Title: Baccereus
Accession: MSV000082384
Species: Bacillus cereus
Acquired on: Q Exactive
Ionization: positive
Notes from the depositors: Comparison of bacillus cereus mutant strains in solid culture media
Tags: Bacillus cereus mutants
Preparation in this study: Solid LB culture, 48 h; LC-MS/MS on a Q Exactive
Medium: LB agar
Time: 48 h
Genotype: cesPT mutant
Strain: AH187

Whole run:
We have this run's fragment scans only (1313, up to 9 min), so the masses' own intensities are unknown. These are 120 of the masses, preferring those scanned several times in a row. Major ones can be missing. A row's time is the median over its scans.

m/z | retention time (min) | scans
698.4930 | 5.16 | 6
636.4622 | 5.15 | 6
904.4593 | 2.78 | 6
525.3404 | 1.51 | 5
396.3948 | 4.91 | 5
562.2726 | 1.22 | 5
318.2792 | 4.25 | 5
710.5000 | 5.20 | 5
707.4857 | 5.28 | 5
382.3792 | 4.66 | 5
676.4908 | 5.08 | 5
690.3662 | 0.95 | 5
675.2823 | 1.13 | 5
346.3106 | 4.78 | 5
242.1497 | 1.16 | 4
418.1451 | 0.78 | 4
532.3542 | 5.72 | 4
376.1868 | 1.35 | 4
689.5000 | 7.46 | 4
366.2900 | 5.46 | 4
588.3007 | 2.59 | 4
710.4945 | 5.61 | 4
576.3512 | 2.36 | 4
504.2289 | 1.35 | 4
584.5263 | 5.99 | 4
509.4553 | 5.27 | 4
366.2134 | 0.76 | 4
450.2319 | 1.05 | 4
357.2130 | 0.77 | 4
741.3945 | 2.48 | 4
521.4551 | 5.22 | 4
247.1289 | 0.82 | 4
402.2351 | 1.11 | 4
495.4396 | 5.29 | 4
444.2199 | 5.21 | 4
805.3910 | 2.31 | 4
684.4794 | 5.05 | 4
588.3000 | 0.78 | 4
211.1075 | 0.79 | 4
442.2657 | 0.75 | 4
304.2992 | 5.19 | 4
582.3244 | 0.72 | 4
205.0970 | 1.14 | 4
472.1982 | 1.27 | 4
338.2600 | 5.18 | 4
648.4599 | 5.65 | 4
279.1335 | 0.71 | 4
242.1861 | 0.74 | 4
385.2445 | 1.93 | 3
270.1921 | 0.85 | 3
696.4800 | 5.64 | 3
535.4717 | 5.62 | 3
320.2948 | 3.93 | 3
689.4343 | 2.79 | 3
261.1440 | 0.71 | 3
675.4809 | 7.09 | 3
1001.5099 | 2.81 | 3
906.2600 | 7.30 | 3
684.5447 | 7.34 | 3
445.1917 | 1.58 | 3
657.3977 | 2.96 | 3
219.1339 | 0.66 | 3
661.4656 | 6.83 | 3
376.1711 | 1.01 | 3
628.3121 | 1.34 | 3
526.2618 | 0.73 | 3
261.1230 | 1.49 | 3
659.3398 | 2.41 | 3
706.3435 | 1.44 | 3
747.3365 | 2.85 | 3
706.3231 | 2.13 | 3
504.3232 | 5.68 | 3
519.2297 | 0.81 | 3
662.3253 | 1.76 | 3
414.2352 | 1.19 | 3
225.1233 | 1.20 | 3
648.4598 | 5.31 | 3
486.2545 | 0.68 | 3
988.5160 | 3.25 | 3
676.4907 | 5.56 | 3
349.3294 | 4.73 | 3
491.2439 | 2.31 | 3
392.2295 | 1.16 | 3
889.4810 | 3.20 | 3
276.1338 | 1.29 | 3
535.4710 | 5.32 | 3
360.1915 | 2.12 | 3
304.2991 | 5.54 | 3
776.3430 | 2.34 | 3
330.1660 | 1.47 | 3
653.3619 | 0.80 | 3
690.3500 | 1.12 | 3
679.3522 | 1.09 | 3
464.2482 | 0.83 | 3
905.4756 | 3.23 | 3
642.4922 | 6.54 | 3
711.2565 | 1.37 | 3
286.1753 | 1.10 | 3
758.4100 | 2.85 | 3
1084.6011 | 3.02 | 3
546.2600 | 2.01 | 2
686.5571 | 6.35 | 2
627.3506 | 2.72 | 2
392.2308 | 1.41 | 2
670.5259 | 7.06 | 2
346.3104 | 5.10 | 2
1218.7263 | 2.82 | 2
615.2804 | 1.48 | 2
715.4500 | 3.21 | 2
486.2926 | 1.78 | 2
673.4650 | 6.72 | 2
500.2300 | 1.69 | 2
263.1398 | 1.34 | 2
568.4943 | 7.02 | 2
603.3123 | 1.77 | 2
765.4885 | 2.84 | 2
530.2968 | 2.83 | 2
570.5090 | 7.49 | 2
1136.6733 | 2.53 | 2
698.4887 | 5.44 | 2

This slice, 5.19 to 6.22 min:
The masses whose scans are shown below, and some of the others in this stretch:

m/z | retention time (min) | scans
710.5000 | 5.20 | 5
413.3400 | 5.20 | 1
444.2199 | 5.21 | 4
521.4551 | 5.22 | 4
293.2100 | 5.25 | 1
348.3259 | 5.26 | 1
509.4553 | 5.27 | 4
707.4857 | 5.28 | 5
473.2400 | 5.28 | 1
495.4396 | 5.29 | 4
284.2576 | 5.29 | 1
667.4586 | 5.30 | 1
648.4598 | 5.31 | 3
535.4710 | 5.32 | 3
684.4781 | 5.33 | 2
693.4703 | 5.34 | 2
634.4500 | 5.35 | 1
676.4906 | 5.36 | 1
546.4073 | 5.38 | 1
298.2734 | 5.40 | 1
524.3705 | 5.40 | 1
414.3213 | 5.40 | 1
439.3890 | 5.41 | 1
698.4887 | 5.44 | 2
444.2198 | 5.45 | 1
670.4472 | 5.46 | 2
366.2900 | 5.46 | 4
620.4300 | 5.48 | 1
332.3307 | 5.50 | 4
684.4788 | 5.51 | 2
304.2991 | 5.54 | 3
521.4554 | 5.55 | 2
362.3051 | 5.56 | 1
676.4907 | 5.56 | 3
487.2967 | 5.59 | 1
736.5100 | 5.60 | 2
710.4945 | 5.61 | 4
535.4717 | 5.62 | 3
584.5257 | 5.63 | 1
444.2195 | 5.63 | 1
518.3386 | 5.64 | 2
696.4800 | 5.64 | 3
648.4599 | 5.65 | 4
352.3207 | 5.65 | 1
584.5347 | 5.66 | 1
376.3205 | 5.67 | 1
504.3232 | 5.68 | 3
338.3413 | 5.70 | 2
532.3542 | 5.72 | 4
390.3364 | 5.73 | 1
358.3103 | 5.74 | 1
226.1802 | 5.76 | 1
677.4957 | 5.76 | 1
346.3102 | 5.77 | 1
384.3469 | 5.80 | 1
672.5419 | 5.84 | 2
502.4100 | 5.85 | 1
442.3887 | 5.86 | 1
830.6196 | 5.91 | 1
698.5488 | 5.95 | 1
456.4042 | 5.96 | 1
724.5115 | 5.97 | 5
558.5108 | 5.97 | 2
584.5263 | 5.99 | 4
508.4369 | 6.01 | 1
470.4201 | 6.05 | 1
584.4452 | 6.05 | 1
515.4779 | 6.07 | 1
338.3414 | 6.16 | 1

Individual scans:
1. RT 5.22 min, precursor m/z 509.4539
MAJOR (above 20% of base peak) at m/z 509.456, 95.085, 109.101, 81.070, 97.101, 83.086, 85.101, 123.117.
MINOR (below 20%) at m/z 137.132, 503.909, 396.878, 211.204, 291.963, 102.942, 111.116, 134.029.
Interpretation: Best ion formula, uncertain: C32H61O4+. Estimated probability 0.81.
Assigned peaks: 509.456 precursor | 137.132 C10H17+ | 123.117 C9H15+ | 111.116 C8H15+ | 109.101 C8H13+ | 97.101 C7H13+ | 95.085 C7H11+ | 85.101 C6H13+ | 83.086 C6H11+ | 81.070 C6H9+

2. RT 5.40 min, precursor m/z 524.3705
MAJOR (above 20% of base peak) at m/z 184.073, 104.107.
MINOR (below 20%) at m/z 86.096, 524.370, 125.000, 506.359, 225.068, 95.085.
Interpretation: LPC 18:0, C26H54NO7P, [M+H]+; lysophosphatidylcholine by its class-specific fragments.
Assigned peaks: 524.370 precursor | 506.359 C26H53NO6P+ | 225.068 C11H14O3P+ | 184.073 C5H15NO4P+ | 125.000 C2H6O4P+ | 104.107 C5H14NO+ | 86.096 C5H12N+

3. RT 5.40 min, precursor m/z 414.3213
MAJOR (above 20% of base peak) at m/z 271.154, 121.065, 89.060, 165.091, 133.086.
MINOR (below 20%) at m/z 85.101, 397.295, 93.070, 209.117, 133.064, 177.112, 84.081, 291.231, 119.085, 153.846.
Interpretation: Ion formula C23H44NO5+; adduct and structure open. Estimated probability 1.00.
Assigned peaks: 397.295 C23H41O5+ | 271.154 C14H23O5+ | 209.117 C12H17O3+ | 165.091 C10H13O2+ | 133.064 C9H9O+ | 121.065 C8H9O+ | 93.070 C7H9+ | 85.101 C6H13+

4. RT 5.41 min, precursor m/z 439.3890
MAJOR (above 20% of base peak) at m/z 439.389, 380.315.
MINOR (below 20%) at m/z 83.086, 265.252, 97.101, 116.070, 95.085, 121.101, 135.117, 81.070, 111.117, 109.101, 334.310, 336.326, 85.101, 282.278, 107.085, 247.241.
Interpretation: Ion formula C26H51N2O3+; adduct and structure open. Estimated probability 0.98.
Assigned peaks: 439.389 precursor | 380.315 C23H42NO3+ | 336.326 C22H42NO+ | 334.310 C22H40NO+ | 265.252 C18H33O+ | 135.117 C10H15+ | 121.101 C9H13+ | 116.070 C5H10NO2+ | 111.117 C8H15+ | 109.101 C8H13+ | 97.101 C7H13+ | 95.085 C7H11+ | 83.086 C6H11+ | 81.070 C6H9+

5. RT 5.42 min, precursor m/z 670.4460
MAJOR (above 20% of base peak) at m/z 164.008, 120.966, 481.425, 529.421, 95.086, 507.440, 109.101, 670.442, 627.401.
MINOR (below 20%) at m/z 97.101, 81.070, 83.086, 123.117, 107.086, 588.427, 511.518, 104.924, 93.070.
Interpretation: Best formula C36H59ClF3N5O as [M+H]+; not identified further.
Assigned peaks: 670.442 precursor | 627.401 C34H55ClF3N4O+ | 123.117 C9H15+ | 120.966 CHClF3O+ | 109.101 C8H13+ | 97.101 C7H13+ | 95.086 C7H11+ | 83.086 C6H11+ | 81.070 C6H9+

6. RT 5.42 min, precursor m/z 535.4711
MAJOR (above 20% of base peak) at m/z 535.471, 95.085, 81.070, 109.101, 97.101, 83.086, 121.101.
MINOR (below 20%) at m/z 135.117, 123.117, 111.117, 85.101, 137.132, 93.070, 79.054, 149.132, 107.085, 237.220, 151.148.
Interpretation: Ion formula C34H63O4+; adduct and structure open. Estimated probability 0.99.
Assigned peaks: 535.471 precursor | 237.220 C16H29O+ | 151.148 C11H19+ | 149.132 C11H17+ | 137.132 C10H17+ | 135.117 C10H15+ | 123.117 C9H15+ | 121.101 C9H13+ | 111.117 C8H15+ | 109.101 C8H13+ | 107.085 C8H11+ | 97.101 C7H13+ | 95.085 C7H11+ | 93.070 C7H9+ | 85.101 C6H13+ | 83.086 C6H11+ | 81.070 C6H9+ | 79.054 C6H7+

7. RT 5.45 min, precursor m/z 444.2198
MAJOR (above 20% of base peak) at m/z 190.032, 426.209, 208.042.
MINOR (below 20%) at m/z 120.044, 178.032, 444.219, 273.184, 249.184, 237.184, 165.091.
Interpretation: Likely formula C25H33NO4S ([M+H]+, ion C25H34NO4S+). Estimated probability 0.97.
Assigned peaks: 444.219 precursor | 426.209 C25H32NO3S+ | 273.184 C18H25O2+ | 208.042 C10H10NO2S+ | 190.032 C10H8NOS+ | 178.032 C9H8NOS+ | 120.044 C7H6NO+

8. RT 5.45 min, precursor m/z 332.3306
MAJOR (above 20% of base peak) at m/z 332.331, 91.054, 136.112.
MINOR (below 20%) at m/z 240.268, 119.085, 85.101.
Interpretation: Ion formula C23H42N+; adduct and structure open. Estimated probability 1.00. Likely class: Benzene and substituted derivatives.
Assigned peaks: 332.331 precursor | 240.268 C16H34N+ | 136.112 C9H14N+ | 119.085 C9H11+ | 91.054 C7H7+

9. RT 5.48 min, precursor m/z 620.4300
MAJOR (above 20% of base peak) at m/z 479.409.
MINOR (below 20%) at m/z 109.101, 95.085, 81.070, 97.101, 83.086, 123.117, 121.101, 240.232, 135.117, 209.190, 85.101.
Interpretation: [M+H]+ of PE 27:1, C32H62NO8P (rule-based lipid annotation).
Assigned peaks: 479.409 C30H55O4+ | 123.117 C9H15+ | 121.101 C9H13+ | 109.101 C8H13+ | 97.101 C7H13+ | 95.085 C7H11+ | 83.086 C6H11+ | 81.070 C6H9+

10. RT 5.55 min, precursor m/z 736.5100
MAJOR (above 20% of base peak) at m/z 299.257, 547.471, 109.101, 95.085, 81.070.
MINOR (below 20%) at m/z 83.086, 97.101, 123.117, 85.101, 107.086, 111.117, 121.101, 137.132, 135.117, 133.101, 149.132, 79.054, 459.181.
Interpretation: Lipid: PG 32:2 (C38H71O10P, [M+NH4]+).
Assigned peaks: 547.471 C35H63O4+ | 299.257 C18H35O3+ | 123.117 C9H15+ | 111.117 C8H15+ | 109.101 C8H13+ | 107.086 C8H11+ | 97.101 C7H13+ | 95.085 C7H11+ | 85.101 C6H13+ | 83.086 C6H11+ | 81.070 C6H9+

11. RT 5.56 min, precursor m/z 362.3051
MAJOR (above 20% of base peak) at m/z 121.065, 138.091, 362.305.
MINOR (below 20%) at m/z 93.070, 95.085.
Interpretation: Ion formula C23H40NO2+; adduct and structure open. Estimated probability 1.00. Likely class: Phenols.
Assigned peaks: 362.305 precursor | 138.091 C8H12NO+ | 121.065 C8H9O+

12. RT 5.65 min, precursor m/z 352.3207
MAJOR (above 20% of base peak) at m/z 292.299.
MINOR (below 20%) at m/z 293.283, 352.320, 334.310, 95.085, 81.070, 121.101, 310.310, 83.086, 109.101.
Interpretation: Ion formula C22H42NO2+; adduct and structure open. Estimated probability 1.00.
Assigned peaks: 352.320 precursor | 334.310 C22H40NO+ | 293.283 C20H37O+ | 292.299 C20H38N+

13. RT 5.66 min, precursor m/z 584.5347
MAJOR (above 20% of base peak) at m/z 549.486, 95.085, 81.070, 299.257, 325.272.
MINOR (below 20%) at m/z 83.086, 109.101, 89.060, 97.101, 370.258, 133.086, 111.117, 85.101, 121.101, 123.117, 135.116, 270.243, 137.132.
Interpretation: Small ions: 135.116 C10H15+, 123.117 C9H15+, 121.101 C9H13+, 111.117 C8H15+, 109.101 C8H13+, 97.101 C7H13+, 95.085 C7H11+, 89.060 C4H9O2+, 85.101 C6H13+, 83.086 C6H11+, 81.070 C6H9+. No confident formula. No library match.

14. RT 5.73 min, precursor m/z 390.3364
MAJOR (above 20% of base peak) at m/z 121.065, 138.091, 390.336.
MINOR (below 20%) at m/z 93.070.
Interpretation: Likely formula C25H43NO2 ([M+H]+, ion C25H44NO2+). Estimated probability 0.99.
Assigned peaks: 390.336 precursor | 138.091 C8H12NO+ | 121.065 C8H9O+

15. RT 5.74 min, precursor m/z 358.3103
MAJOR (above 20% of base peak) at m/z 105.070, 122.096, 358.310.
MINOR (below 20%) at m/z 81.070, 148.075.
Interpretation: Likely formula C24H39NO ([M+H]+, ion C24H40NO+). Estimated probability 0.97.
Assigned peaks: 358.310 precursor | 122.096 C8H12N+ | 105.070 C8H9+

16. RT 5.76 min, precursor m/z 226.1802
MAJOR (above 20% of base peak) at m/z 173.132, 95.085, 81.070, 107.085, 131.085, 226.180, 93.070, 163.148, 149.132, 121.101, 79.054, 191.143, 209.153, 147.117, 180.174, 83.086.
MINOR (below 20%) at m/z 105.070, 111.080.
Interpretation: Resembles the [M+H-H2O]+ spectrum of Brassylic acid (O=C(O)CCCCCCCCCCCC(=O)O, m/z 227.1642); the precursor differs by +HN -O. Ion formula C13H24NO2+. Likely change: O replaced by NH (such as acid to amide). The formula is firmer than the structure.
Assigned peaks: 226.180 precursor | 209.153 C13H21O2+ | 191.143 C13H19O+ | 180.174 C12H22N+ | 173.132 C13H17+ | 163.148 C12H19+ | 149.132 C11H17+ | 147.117 C11H15+ | 131.085 C10H11+ | 121.101 C9H13+ | 111.080 C7H11O+ | 107.085 C8H11+ | 105.070 C8H9+ | 95.085 C7H11+ | 93.070 C7H9+ | 83.086 C6H11+ | 81.070 C6H9+ | 79.054 C6H7+

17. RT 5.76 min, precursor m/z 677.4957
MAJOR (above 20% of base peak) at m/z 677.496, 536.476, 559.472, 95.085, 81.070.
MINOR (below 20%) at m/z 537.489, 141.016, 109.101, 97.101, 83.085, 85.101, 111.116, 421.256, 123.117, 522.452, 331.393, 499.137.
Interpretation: Best ion formula, uncertain: C38H70NaO8+.
Assigned peaks: 677.496 precursor | 559.472 C36H63O4+ | 537.489 C34H65O4+ | 421.256 C22H38NaO6+ | 141.016 C4H6NaO4+ | 123.117 C9H15+ | 111.116 C8H15+ | 109.101 C8H13+ | 97.101 C7H13+ | 95.085 C7H11+ | 85.101 C6H13+ | 83.085 C6H11+ | 81.070 C6H9+

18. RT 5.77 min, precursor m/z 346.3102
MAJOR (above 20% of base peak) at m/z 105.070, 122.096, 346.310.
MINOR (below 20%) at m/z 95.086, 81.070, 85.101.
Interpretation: Likely formula C23H39NO ([M+H]+, ion C23H40NO+). Estimated probability 1.00. Likely class: Fatty Acyls.
Assigned peaks: 346.310 precursor | 122.096 C8H12N+ | 105.070 C8H9+
Ranked candidates for C23H39NO [M+H]+: N-(2-phenylethyl)pentadecanamide, CCCCCCCCCCCCCCC(=O)NCCc1ccccc1 0.05 | none of these 0.95

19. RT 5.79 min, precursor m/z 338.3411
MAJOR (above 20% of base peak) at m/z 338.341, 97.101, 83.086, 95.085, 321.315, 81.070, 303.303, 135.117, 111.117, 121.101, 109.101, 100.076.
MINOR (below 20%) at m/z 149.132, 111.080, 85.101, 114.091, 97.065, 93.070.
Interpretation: Ion formula C22H44NO+; adduct and structure open. Estimated probability 1.00. Likely class: Fatty Acyls.
Assigned peaks: 338.341 precursor | 321.315 C22H41O+ | 303.303 C22H39+ | 149.132 C11H17+ | 135.117 C10H15+ | 121.101 C9H13+ | 114.091 C6H12NO+ | 111.117 C8H15+ | 111.080 C7H11O+ | 109.101 C8H13+ | 100.076 C5H10NO+ | 97.101 C7H13+ | 97.065 C6H9O+ | 95.085 C7H11+ | 93.070 C7H9+ | 85.101 C6H13+ | 83.086 C6H11+ | 81.070 C6H9+

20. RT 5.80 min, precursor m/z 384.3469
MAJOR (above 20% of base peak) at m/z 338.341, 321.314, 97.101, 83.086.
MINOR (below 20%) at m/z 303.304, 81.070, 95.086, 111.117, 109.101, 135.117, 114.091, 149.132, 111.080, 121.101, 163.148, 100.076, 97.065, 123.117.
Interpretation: Likely formula C23H45NO3 ([M+H]+, ion C23H46NO3+). Estimated probability 0.98.
Assigned peaks: 338.341 C22H44NO+ | 321.314 C22H41O+ | 303.304 C22H39+ | 163.148 C12H19+ | 149.132 C11H17+ | 135.117 C10H15+ | 123.117 C9H15+ | 121.101 C9H13+ | 114.091 C6H12NO+ | 111.117 C8H15+ | 111.080 C7H11O+ | 109.101 C8H13+ | 100.076 C5H10NO+ | 97.101 C7H13+ | 97.065 C6H9O+ | 95.086 C7H11+ | 83.086 C6H11+ | 81.070 C6H9+
Ranked candidates for C23H45NO3 [M+H]+: 23-amino-23-oxotricosanoic acid, NC(=O)CCCCCCCCCCCCCCCCCCCCCC(=O)O 0.14 | none of these 0.86

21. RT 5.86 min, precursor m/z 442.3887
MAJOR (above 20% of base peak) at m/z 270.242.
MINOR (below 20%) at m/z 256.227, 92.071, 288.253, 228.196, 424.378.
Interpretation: Likely formula C26H51NO4 ([M+H]+, ion C26H52NO4+). Estimated probability 0.97. Likely class: Fatty Acyls.
Assigned peaks: 288.253 C16H34NO3+ | 270.242 C16H32NO2+ | 256.227 C15H30NO2+ | 228.196 C13H26NO2+ | 92.071 C3H10NO2+

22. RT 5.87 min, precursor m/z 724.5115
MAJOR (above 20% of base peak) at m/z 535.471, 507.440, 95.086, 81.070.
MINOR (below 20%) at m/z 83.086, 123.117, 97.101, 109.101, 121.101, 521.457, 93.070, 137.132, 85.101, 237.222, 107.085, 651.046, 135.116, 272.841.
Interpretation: Fragments are those of a phosphatidylglycerol (or its isomer BMP). Mass fits PG 31:1, C37H71O10P, as [M+NH4]+.
Assigned peaks: 535.471 C34H63O4+ | 521.457 C33H61O4+ | 507.440 C32H59O4+ | 237.222 C16H29O+ | 137.132 C10H17+ | 123.117 C9H15+ | 121.101 C9H13+ | 109.101 C8H13+ | 97.101 C7H13+ | 95.086 C7H11+ | 93.070 C7H9+ | 85.101 C6H13+ | 83.086 C6H11+ | 81.070 C6H9+

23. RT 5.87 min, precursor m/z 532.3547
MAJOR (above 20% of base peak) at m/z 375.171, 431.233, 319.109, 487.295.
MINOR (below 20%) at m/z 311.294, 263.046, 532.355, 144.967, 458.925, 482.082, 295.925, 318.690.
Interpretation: Losses from the precursor: C2H7N to 487.295. Formula candidates: C31H51NO4P+ 0.32. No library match.

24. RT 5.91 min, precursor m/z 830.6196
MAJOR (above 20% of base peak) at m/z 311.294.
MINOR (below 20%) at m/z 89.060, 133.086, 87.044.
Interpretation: Likely CCCCCCCCCCCCCCCCCC(=O)OCCOCCOCCOCCOCCOCCOCCOCCOCCOCCOCCOCCO or a close isomer (C42H84O14, [M+NH4]+). Estimated probability 0.73. Likely class: Fatty Acyls.
Assigned peaks: 311.294 C20H39O2+ | 133.086 C6H13O3+ | 89.060 C4H9O2+

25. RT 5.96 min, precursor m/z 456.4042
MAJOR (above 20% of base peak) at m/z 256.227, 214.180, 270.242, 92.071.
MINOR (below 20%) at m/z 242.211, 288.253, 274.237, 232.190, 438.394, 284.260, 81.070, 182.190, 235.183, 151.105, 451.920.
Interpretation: Ion formula C27H54NO4+; adduct and structure open. Estimated probability 0.95.
Assigned peaks: 438.394 C27H52NO3+ | 288.253 C16H34NO3+ | 274.237 C15H32NO3+ | 270.242 C16H32NO2+ | 256.227 C15H30NO2+ | 242.211 C14H28NO2+ | 232.190 C12H26NO3+ | 214.180 C12H24NO2+ | 92.071 C3H10NO2+

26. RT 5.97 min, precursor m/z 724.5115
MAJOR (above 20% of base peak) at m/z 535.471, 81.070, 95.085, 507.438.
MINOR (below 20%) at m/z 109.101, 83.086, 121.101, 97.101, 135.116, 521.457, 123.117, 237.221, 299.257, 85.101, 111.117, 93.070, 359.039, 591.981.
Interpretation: Lipid: PG 31:1 (C37H71O10P, [M+NH4]+).
Assigned peaks: 535.471 C34H63O4+ | 521.457 C33H61O4+ | 299.257 C18H35O3+ | 237.221 C16H29O+ | 135.116 C10H15+ | 123.117 C9H15+ | 121.101 C9H13+ | 109.101 C8H13+ | 97.101 C7H13+ | 95.085 C7H11+ | 83.086 C6H11+ | 81.070 C6H9+

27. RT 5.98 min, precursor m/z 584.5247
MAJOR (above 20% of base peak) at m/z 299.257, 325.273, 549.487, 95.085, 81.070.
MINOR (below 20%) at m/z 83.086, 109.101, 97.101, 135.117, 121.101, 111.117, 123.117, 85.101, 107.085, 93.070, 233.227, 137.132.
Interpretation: [M+NH4]+ of DG 15:0_17:1, C35H66O5 (rule-based lipid annotation).
Assigned peaks: 549.487 C35H65O4+ | 325.273 C20H37O3+ | 299.257 C18H35O3+ | 135.117 C10H15+ | 123.117 C9H15+ | 121.101 C9H13+ | 111.117 C8H15+ | 109.101 C8H13+ | 97.101 C7H13+ | 95.085 C7H11+ | 85.101 C6H13+ | 83.086 C6H11+ | 81.070 C6H9+

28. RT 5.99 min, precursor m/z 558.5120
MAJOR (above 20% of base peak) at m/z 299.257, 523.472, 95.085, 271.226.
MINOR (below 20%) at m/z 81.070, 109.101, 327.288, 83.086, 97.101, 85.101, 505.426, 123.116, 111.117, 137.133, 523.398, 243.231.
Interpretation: diacylglycerol; DG 15:0_15:0; C33H64O5; [M+NH4]+.
Assigned peaks: 523.472 C33H63O4+ | 327.288 C20H39O3+ | 299.257 C18H35O3+ | 271.226 C16H31O3+ | 123.116 C9H15+ | 111.117 C8H15+ | 109.101 C8H13+ | 97.101 C7H13+ | 95.085 C7H11+ | 85.101 C6H13+ | 83.086 C6H11+ | 81.070 C6H9+

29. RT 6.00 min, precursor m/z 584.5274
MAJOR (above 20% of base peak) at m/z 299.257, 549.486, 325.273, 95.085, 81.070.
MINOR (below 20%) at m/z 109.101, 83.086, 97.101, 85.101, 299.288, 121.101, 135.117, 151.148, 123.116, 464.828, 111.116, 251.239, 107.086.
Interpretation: Fragments are those of a diacylglycerol. Mass fits DG 15:0_17:1, C35H66O5, as [M+NH4]+.
Assigned peaks: 549.486 C35H65O4+ | 325.273 C20H37O3+ | 299.257 C18H35O3+ | 121.101 C9H13+ | 109.101 C8H13+ | 97.101 C7H13+ | 95.085 C7H11+ | 85.101 C6H13+ | 83.086 C6H11+ | 81.070 C6H9+

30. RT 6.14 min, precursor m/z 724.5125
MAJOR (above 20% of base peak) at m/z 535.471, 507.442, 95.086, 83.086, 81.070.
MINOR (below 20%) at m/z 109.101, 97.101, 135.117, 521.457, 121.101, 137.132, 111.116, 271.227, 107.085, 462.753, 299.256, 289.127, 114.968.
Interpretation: PG 31:1, C37H71O10P, [M+NH4]+; phosphatidylglycerol (or its isomer BMP) by its class-specific fragments.
Assigned peaks: 535.471 C34H63O4+ | 521.457 C33H61O4+ | 507.442 C32H59O4+ | 271.227 C16H31O3+ | 137.132 C10H17+ | 135.117 C10H15+ | 121.101 C9H13+ | 111.116 C8H15+ | 109.101 C8H13+ | 97.101 C7H13+ | 95.086 C7H11+ | 83.086 C6H11+ | 81.070 C6H9+

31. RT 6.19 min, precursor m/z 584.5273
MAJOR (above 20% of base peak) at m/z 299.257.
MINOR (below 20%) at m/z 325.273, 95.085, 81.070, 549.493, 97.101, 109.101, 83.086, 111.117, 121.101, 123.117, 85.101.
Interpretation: Likely formula C35H66O5 ([M+NH4]+, ion C35H70NO5+). Estimated probability 1.00. Likely class: Glycerolipids.
Assigned peaks: 325.273 C20H37O3+ | 299.257 C18H35O3+ | 123.117 C9H15+ | 121.101 C9H13+ | 111.117 C8H15+ | 109.101 C8H13+ | 97.101 C7H13+ | 95.085 C7H11+ | 85.101 C6H13+ | 83.086 C6H11+ | 81.070 C6H9+

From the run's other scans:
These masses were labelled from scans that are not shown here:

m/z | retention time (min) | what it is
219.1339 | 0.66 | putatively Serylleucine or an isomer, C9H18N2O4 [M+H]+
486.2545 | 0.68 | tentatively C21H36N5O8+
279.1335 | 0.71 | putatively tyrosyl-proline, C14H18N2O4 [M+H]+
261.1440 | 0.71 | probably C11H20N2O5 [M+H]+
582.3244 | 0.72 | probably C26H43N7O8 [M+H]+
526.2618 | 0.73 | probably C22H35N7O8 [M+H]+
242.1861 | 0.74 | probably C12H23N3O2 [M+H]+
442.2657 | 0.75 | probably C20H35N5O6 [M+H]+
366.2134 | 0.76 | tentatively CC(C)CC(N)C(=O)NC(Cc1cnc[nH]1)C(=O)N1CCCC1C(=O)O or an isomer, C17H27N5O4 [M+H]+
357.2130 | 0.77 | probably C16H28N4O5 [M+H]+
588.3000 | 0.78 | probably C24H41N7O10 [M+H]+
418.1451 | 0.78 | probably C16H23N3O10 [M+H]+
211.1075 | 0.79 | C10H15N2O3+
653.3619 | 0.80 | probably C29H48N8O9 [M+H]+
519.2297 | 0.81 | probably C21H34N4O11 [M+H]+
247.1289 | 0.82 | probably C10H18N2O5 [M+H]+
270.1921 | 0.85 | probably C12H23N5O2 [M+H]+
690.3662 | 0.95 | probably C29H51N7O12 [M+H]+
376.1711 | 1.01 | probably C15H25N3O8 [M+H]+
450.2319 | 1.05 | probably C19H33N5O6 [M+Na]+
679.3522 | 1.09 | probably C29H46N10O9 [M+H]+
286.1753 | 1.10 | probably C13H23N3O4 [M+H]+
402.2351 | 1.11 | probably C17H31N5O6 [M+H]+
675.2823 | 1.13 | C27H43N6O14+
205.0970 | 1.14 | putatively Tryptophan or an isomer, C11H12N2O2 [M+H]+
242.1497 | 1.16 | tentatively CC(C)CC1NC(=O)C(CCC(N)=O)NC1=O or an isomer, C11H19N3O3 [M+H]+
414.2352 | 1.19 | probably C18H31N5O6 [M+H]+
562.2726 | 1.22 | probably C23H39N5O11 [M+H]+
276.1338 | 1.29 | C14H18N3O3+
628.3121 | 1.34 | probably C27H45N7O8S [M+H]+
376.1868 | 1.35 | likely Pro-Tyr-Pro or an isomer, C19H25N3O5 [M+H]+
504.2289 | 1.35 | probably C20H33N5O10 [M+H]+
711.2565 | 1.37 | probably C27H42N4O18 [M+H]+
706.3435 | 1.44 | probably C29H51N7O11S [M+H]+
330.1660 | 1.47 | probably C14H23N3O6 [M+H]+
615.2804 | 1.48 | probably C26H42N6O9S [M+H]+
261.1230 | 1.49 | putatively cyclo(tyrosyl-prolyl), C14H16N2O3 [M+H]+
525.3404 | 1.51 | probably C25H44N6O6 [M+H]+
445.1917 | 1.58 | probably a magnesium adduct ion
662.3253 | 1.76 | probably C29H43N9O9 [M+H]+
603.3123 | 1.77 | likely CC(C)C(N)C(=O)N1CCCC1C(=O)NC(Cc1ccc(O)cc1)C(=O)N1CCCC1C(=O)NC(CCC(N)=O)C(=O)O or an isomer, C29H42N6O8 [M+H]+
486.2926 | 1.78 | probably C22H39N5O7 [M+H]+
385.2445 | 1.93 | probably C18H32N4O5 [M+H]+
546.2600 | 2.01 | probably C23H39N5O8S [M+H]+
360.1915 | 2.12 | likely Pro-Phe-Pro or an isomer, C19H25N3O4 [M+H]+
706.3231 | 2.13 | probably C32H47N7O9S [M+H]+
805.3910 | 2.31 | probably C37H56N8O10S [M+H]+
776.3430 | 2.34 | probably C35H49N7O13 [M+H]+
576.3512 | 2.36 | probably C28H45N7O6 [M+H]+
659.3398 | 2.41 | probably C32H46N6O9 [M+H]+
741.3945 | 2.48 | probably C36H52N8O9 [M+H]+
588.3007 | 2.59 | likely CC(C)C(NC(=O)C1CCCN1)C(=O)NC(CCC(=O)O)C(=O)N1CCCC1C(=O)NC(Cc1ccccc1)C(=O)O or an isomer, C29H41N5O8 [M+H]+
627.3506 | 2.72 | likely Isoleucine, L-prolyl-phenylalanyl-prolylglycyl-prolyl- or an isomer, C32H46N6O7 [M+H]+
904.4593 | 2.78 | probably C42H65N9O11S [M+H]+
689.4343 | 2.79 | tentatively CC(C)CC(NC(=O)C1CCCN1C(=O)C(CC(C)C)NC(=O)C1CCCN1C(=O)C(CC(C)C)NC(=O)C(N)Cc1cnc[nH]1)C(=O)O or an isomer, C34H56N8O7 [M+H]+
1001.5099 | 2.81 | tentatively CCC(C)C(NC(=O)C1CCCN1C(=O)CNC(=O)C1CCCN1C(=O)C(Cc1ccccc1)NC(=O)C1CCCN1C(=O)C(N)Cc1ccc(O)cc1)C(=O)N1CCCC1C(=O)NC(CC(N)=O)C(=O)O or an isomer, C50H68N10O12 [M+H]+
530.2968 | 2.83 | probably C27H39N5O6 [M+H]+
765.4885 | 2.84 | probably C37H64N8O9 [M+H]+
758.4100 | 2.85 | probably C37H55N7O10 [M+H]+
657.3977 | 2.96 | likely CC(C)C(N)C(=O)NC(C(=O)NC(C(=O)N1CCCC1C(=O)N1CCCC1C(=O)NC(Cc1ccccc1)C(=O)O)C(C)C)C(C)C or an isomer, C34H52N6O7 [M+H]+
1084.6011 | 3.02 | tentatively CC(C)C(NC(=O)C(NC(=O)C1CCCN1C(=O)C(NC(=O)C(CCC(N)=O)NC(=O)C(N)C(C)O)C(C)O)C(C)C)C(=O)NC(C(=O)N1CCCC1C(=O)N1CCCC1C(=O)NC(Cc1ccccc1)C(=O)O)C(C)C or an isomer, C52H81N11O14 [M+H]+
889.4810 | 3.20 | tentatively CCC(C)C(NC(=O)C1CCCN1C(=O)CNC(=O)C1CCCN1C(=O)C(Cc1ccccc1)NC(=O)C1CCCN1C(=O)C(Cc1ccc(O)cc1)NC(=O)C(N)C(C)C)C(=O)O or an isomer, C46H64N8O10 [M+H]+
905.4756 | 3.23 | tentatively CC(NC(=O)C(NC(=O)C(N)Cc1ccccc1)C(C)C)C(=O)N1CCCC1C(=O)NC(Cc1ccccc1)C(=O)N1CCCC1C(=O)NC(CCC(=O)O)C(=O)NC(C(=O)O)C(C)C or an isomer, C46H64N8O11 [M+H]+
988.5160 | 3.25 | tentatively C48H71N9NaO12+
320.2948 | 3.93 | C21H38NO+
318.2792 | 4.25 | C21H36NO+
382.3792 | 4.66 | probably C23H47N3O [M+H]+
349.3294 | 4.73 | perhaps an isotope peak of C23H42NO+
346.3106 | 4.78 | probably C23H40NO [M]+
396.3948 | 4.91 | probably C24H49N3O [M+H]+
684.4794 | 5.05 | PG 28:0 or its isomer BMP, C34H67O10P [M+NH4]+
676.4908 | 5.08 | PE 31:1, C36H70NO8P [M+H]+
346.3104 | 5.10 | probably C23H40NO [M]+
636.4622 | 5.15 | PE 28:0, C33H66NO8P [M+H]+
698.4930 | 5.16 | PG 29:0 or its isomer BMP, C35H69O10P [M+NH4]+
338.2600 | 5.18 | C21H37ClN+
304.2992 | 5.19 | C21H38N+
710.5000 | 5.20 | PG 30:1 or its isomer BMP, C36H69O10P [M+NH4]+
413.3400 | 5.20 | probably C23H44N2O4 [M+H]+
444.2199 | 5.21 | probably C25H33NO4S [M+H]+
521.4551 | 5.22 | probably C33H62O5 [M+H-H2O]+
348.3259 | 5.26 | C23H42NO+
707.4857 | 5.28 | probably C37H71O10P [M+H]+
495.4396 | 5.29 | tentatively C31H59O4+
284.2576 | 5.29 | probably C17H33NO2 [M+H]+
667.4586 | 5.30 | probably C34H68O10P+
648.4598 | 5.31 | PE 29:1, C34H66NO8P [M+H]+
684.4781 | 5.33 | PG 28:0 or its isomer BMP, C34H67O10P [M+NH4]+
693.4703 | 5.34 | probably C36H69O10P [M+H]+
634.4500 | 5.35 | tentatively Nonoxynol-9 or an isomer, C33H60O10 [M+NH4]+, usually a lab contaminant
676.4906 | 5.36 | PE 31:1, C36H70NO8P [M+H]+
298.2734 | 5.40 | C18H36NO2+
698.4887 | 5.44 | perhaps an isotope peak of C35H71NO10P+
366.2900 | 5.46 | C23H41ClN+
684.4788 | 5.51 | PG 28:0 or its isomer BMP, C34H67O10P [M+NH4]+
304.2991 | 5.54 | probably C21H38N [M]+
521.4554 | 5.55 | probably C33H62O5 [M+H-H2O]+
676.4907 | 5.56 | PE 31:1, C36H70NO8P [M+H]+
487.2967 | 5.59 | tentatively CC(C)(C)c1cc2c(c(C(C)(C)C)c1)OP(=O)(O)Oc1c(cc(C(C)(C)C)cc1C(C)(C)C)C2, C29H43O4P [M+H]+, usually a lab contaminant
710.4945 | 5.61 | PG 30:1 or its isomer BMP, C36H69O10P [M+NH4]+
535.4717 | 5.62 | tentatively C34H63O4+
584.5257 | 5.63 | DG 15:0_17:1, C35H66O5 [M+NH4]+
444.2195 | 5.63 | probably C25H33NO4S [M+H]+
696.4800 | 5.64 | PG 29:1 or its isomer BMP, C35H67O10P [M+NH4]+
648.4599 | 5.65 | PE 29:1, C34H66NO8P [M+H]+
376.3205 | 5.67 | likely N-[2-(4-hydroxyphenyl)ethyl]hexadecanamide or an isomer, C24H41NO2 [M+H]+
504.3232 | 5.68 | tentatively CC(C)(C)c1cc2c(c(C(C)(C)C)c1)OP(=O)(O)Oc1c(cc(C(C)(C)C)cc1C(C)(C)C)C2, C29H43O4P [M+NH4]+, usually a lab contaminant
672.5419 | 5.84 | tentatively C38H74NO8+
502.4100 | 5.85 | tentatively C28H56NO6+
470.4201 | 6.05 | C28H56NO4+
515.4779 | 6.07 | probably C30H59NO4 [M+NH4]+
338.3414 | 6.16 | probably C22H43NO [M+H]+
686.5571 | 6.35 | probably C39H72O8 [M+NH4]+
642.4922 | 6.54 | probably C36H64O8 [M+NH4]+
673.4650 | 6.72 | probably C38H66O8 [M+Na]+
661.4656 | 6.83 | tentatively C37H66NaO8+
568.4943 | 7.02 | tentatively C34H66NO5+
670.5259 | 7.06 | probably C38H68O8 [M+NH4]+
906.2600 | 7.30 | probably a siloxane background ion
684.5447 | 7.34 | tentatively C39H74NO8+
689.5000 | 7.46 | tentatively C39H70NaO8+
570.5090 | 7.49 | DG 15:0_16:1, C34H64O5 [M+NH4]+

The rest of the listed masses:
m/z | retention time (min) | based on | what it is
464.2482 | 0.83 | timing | probably [M+Na]+ of the molecule that gives 442.2657 (C20H35N5O6)
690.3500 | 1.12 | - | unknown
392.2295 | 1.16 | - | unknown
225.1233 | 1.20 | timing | probably [M+H-NH3]+ of the molecule that gives 242.1497 (tentatively CC(C)CC1NC(=O)C(CCC(N)=O)NC1=O or an isomer)
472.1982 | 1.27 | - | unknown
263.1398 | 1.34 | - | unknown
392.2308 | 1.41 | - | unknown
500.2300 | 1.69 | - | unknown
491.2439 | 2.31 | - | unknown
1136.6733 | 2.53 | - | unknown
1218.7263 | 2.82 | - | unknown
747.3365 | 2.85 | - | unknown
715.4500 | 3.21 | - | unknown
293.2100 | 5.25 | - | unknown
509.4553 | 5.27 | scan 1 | tentatively C32H61O4+
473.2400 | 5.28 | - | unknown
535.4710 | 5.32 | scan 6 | C34H63O4+
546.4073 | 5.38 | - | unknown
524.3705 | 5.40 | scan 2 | LPC 18:0, C26H54NO7P [M+H]+
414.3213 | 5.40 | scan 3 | C23H44NO5+
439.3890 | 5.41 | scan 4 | C26H51N2O3+
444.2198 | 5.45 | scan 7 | probably C25H33NO4S [M+H]+
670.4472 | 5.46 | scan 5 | probably C36H59ClF3N5O [M+H]+
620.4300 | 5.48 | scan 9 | PE 27:1, C32H62NO8P [M+H]+
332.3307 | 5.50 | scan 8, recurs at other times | C23H42N+ (perhaps background, or a peak's tail)
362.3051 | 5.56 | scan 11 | C23H40NO2+
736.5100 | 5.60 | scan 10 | PG 32:2 or its isomer BMP, C38H71O10P [M+NH4]+
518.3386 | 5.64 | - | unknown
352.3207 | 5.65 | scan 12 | C22H42NO2+
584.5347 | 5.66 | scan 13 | unknown
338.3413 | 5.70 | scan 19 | C22H44NO+
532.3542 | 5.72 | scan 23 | unknown
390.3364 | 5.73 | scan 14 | probably C25H43NO2 [M+H]+
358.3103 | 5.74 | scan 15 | probably C24H39NO [M+H]+
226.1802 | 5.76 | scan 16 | C13H24NO2+
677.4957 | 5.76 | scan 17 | tentatively C38H70NaO8+
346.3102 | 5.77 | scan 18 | probably C23H39NO [M+H]+
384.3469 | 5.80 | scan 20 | probably C23H45NO3 [M+H]+
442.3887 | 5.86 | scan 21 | probably C26H51NO4 [M+H]+
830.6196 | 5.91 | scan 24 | likely CCCCCCCCCCCCCCCCCC(=O)OCCOCCOCCOCCOCCOCCOCCOCCOCCOCCOCCOCCO or an isomer, C42H84O14 [M+NH4]+, usually a lab contaminant
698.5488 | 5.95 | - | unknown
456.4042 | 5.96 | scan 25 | C27H54NO4+
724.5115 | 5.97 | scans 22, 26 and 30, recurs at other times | PG 31:1 or its isomer BMP, C37H71O10P [M+NH4]+ (perhaps background, or a peak's tail)
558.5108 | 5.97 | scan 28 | DG 15:0_15:0, C33H64O5 [M+NH4]+
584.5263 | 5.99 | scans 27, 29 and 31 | DG 15:0_17:1, C35H66O5 [M+NH4]+
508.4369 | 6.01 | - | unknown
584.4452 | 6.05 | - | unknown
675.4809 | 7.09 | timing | probably [M+Na]+ of the molecule that gives 670.5259 (C38H68O8)

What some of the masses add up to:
- At 0.75 min, 2 masses probably come from one molecule, C20H35N5O6: 442.2657 [M+H]+ and 464.2482 [M+Na]+.
- At 1.16 min, 2 masses probably come from one molecule, tentatively CC(C)CC1NC(=O)C(CCC(N)=O)NC1=O or an isomer (C11H19N3O3): 242.1497 [M+H]+ and 225.1233 [M+H-NH3]+.
- At 7.06 min, 2 masses probably come from one molecule, C38H68O8: 670.5259 [M+NH4]+ and 675.4809 [M+Na]+.